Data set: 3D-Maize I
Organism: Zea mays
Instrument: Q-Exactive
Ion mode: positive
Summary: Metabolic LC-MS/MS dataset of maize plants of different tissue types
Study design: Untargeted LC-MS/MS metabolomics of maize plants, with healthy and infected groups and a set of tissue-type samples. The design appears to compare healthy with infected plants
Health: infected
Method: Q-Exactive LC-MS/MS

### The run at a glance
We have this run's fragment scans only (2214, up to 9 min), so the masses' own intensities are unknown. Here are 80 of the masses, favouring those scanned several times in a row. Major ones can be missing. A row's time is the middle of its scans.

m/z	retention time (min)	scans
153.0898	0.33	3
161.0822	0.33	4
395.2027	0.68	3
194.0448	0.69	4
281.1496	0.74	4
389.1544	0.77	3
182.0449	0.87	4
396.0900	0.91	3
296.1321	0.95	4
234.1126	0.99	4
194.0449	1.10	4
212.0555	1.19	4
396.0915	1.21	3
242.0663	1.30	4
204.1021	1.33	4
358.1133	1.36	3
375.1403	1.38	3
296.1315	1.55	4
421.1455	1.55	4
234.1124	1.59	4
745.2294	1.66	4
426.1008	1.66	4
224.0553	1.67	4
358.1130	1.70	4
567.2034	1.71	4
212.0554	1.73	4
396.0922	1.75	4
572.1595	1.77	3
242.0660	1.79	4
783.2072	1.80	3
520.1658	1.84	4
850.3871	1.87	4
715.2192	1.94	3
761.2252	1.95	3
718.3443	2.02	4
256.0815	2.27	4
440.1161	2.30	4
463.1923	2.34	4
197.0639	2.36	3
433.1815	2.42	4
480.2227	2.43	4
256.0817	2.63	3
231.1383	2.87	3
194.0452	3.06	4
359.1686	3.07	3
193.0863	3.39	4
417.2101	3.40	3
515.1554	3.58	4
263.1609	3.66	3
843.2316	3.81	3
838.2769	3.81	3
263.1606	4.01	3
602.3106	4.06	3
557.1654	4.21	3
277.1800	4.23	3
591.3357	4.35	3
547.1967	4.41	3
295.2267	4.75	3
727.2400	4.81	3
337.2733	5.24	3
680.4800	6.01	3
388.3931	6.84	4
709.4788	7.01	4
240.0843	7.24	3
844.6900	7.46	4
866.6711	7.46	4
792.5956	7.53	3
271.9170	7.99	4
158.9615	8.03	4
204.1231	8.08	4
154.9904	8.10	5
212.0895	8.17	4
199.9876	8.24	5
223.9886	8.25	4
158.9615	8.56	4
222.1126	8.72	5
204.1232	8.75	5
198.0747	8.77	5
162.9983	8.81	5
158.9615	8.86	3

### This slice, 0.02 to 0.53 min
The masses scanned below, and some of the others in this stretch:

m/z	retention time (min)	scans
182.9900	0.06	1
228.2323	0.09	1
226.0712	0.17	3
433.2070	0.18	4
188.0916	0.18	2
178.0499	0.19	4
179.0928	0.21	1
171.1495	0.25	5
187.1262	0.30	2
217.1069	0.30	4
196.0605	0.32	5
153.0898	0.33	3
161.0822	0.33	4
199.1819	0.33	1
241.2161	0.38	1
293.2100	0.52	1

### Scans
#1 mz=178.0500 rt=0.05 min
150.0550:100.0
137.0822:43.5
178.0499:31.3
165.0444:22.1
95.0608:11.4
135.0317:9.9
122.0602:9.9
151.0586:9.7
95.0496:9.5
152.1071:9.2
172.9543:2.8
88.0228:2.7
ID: Best ion formula, uncertain: C9H8NO3+. (p = 0.89).
Candidates, with the chance of each:
  9% 5-Methoxyisatin, COc1ccc2c(c1)C(=O)C(=O)N2 as [M+H]+
  9% 2-Hydroxy-7-methoxy-2H-1,4-benzoxazin-3(4H)-one, COc1ccc2c(c1)OC(O)C(=O)N2 as [M+H-H2O]+
  82% not listed
Annotated peaks:
  95.0496: C6H7O+
  122.0602: C7H8NO+
  150.0550: C8H8NO2+
  178.0499: C9H8NO3+ precursor

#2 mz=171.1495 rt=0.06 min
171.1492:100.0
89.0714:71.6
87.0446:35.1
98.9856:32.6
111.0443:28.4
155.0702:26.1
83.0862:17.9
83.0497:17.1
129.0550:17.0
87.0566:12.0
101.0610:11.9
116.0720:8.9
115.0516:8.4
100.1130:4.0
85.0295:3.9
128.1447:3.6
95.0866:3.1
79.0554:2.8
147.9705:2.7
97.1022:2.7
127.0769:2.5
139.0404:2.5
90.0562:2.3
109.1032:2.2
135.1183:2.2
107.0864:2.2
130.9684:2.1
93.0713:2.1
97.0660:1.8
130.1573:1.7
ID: Best ion formula, uncertain: C9H19N2O+.

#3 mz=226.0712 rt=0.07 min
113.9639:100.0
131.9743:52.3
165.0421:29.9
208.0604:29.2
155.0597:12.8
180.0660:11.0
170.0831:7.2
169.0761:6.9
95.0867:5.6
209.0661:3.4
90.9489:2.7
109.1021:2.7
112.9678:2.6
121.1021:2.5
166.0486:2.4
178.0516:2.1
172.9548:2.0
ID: Ion C10H12NO5+, likely [M+H]+ of C10H11NO5; structure open. Much of the strong signal is not assigned to this ion.

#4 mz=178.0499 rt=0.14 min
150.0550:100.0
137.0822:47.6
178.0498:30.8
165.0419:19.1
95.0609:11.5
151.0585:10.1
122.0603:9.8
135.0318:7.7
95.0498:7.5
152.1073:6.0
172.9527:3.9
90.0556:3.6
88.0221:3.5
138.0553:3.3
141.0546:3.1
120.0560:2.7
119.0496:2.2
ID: Best ion formula, uncertain: C9H8NO3+. (p = 0.89).
Candidates, with the chance of each:
  9% 5-Methoxyisatin, COc1ccc2c(c1)C(=O)C(=O)N2 as [M+H]+
  9% 2-Hydroxy-7-methoxy-2H-1,4-benzoxazin-3(4H)-one, COc1ccc2c(c1)OC(O)C(=O)N2 as [M+H-H2O]+
  82% not listed
Annotated peaks:
  95.0498: C6H7O+
  122.0603: C7H8NO+
  150.0550: C8H8NO2+
  165.0419: C8H7NO3+•
  178.0498: C9H8NO3+ precursor

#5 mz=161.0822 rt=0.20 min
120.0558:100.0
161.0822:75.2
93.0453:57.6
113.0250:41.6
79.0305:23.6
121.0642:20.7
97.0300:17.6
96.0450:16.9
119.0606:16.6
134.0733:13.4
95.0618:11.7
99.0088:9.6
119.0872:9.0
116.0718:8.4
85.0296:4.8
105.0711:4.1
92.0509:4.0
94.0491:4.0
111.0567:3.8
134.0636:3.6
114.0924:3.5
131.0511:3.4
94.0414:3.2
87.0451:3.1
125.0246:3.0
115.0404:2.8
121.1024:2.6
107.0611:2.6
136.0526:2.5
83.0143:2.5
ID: Ion formula C8H9N4+; adduct and structure open. A better scan would help confirm this. (p = 0.95).
Annotated peaks:
  93.0453: C5H5N2+
  119.0606: C7H7N2+
  120.0558: C6H6N3+
  121.0642: C6H7N3+•
  161.0822: C8H9N4+ precursor

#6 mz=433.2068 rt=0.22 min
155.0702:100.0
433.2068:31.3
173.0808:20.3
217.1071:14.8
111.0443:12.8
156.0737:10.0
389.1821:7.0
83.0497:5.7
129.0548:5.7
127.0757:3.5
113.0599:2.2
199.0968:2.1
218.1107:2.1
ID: Tentatively 1,4,7,14,17,20-hexaoxacyclohexacosane-8,13,21,26-tetrone, O=C1CCCCC(=O)OCCOCCOC(=O)CCCCC(=O)OCCOCCO1 (C20H32O10, [M+H]+). (p = 0.67). Class: Carboxylic acids and derivatives.
Candidates for C20H32O10 [M+H]+, with the chance of each:
  67% 1,4,7,14,17,20-hexaoxacyclohexacosane-8,13,21,26-tetrone, O=C1CCCCC(=O)OCCOCCOC(=O)CCCCC(=O)OCCOCCO1
  33% not listed
Annotated peaks:
  83.0497: C5H7O+
  111.0443: C6H7O2+
  129.0548: C6H9O3+
  155.0702: C8H11O3+
  173.0808: C8H13O4+
  217.1071: C10H17O5+
  389.1821: C18H29O9+
  433.2068: C20H33O10+ precursor

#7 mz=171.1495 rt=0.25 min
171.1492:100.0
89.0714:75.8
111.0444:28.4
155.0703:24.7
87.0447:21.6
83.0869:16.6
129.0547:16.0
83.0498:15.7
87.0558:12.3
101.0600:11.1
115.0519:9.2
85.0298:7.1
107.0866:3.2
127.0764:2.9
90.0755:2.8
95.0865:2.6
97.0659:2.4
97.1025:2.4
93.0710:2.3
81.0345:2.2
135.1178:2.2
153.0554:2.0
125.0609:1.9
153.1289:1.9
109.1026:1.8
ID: Best ion formula, uncertain: C9H19N2O+.

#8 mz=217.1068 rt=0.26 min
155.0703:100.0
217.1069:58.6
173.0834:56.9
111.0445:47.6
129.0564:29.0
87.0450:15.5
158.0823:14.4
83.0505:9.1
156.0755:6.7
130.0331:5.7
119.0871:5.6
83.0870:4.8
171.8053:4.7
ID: Best ion formula, uncertain: C9H14N4NaO+. A better scan would help confirm this.

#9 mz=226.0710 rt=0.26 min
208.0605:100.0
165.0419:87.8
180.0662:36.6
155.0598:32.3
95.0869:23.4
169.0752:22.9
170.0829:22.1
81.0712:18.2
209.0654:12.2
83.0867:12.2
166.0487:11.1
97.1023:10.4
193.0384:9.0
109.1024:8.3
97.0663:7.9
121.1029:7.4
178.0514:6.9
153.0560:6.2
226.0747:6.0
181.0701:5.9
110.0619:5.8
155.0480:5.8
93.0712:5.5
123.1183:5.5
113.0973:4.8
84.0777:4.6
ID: Ion C10H12NO5+, likely [M+H]+ of C10H11NO5; structure open. A better scan would help confirm this. (p = 0.81).
Candidates for C10H11NO5 [M+H]+, with the chance of each:
  26% HM2BOA, COc1ccc2c(c1OC)OC(O)C(=O)N2
  4% COc1cc2c(cc1OC)OC(O)C(=O)N2 (in silico)
  70% not listed
Annotated peaks:
  165.0419: C8H7NO3+•
  180.0662: C9H10NO3+
  208.0605: C10H10NO4+

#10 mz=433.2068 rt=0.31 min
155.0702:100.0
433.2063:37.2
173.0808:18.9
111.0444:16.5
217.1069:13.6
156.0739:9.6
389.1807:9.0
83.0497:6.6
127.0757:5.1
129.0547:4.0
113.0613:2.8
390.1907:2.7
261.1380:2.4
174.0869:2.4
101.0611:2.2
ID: Tentatively 1,4,7,14,17,20-hexaoxacyclohexacosane-8,13,21,26-tetrone, O=C1CCCCC(=O)OCCOCCOC(=O)CCCCC(=O)OCCOCCO1 (C20H32O10, [M+H]+). (p = 0.67). Class: Carboxylic acids and derivatives.
Candidates for C20H32O10 [M+H]+, with the chance of each:
  67% 1,4,7,14,17,20-hexaoxacyclohexacosane-8,13,21,26-tetrone, O=C1CCCCC(=O)OCCOCCOC(=O)CCCCC(=O)OCCOCCO1
  33% not listed
Annotated peaks:
  83.0497: C5H7O+
  111.0444: C6H7O2+
  127.0757: C7H11O2+
  155.0702: C8H11O3+
  173.0808: C8H13O4+
  217.1069: C10H17O5+
  389.1807: C18H29O9+
  433.2063: C20H33O10+ precursor

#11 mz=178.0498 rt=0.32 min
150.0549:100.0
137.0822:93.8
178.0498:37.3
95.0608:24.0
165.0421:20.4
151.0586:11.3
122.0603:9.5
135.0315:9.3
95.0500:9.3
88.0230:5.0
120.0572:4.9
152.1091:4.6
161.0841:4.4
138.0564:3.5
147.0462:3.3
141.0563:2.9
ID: Best ion formula, uncertain: C9H8NO3+.

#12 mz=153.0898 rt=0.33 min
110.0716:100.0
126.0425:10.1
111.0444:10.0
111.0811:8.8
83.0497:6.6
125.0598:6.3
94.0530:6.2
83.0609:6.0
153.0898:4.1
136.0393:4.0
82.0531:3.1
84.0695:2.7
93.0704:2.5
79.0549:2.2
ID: Ion C9H13O2+, likely [M+H]+ of C9H12O2; structure open.

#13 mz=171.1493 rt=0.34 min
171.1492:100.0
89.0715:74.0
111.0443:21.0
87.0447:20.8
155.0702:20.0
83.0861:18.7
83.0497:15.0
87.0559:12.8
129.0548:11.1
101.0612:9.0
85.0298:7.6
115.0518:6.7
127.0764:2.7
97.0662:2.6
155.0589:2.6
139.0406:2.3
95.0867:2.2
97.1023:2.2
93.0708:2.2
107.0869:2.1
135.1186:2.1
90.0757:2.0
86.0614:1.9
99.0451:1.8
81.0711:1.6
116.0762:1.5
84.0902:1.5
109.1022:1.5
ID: Best ion formula, uncertain: C9H19N2O+. (p = 0.69).
Candidates for C9H18N2O [M+H]+, with the chance of each:
  8% 2-amino-N-cyclohexylpropanamide, CC(N)C(=O)NC1CCCCC1
  6% 3-Cyclohexyl-1,1-dimethylurea, CN(C)C(=O)NC1CCCCC1
  86% not listed
Annotated peaks:
  83.0497: C5H7O+
  83.0861: C6H11+
  87.0559: C3H7N2O+
  89.0715: C3H9N2O+
  171.1492: C9H19N2O+ precursor

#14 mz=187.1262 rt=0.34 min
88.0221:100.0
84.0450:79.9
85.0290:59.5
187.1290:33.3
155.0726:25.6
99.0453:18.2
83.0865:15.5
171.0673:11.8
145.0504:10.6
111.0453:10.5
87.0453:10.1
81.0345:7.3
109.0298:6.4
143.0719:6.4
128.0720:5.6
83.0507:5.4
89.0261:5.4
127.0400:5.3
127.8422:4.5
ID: Best ion formula, uncertain: C9H19N2S+. This spectrum alone may not be enough to confirm it. Much of the strong signal is not assigned to this ion.

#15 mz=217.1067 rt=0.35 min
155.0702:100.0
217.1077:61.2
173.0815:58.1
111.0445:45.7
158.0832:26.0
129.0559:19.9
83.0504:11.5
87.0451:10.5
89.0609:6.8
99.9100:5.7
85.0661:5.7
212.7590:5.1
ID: Best ion formula, uncertain: C9H14N4NaO+. A better scan would help confirm this.

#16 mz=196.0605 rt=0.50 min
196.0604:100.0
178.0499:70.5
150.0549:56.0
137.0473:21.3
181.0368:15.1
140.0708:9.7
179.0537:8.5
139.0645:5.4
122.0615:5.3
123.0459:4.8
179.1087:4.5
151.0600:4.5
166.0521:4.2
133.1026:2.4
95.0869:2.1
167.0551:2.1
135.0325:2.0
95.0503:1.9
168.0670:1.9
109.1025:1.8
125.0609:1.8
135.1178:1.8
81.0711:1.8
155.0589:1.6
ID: Tentatively 2-Hydroxy-7-methoxy-2H-1,4-benzoxazin-3(4H)-one, COc1ccc2c(c1)OC(O)C(=O)N2 (C9H9NO4, [M+H]+). (p = 0.52).
Candidates for C9H9NO4 [M+H]+, with the chance of each:
  52% 2-Hydroxy-7-methoxy-2H-1,4-benzoxazin-3(4H)-one, COc1ccc2c(c1)OC(O)C(=O)N2
  48% not listed
Annotated peaks:
  137.0473: C7H7NO2+•
  140.0708: C7H10NO2+
  150.0549: C8H8NO2+
  178.0499: C9H8NO3+
  181.0368: C8H7NO4+•
  196.0604: C9H10NO4+ precursor

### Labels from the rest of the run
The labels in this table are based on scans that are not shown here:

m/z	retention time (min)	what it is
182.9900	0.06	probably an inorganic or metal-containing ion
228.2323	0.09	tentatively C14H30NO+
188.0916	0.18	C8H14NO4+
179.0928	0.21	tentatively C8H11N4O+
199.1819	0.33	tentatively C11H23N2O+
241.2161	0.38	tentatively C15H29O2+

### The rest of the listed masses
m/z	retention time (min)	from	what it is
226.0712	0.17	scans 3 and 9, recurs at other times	probably C10H11NO5 [M+H]+ (the spectrum may be mixed) (perhaps background, or a peak's tail)
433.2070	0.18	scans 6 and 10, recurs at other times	tentatively 1,4,7,14,17,20-hexaoxacyclohexacosane-8,13,21,26-tetrone, C20H32O10 [M+H]+, usually a lab contaminant (perhaps background, or a peak's tail)
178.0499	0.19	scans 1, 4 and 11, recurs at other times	tentatively C9H8NO3+ (perhaps background, or a peak's tail)
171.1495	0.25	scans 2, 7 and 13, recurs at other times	tentatively C9H19N2O+ (perhaps background, or a peak's tail)
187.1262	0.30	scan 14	tentatively C9H19N2S+ (the spectrum may be mixed)
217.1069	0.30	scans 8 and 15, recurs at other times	tentatively C9H14N4NaO+ (perhaps background, or a peak's tail)
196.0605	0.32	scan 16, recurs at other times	tentatively 2-Hydroxy-7-methoxy-2H-1,4-benzoxazin-3(4H)-one, C9H9NO4 [M+H]+ (perhaps background, or a peak's tail)
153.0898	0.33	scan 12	probably C9H12O2 [M+H]+
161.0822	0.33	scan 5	probably C8H9N4+
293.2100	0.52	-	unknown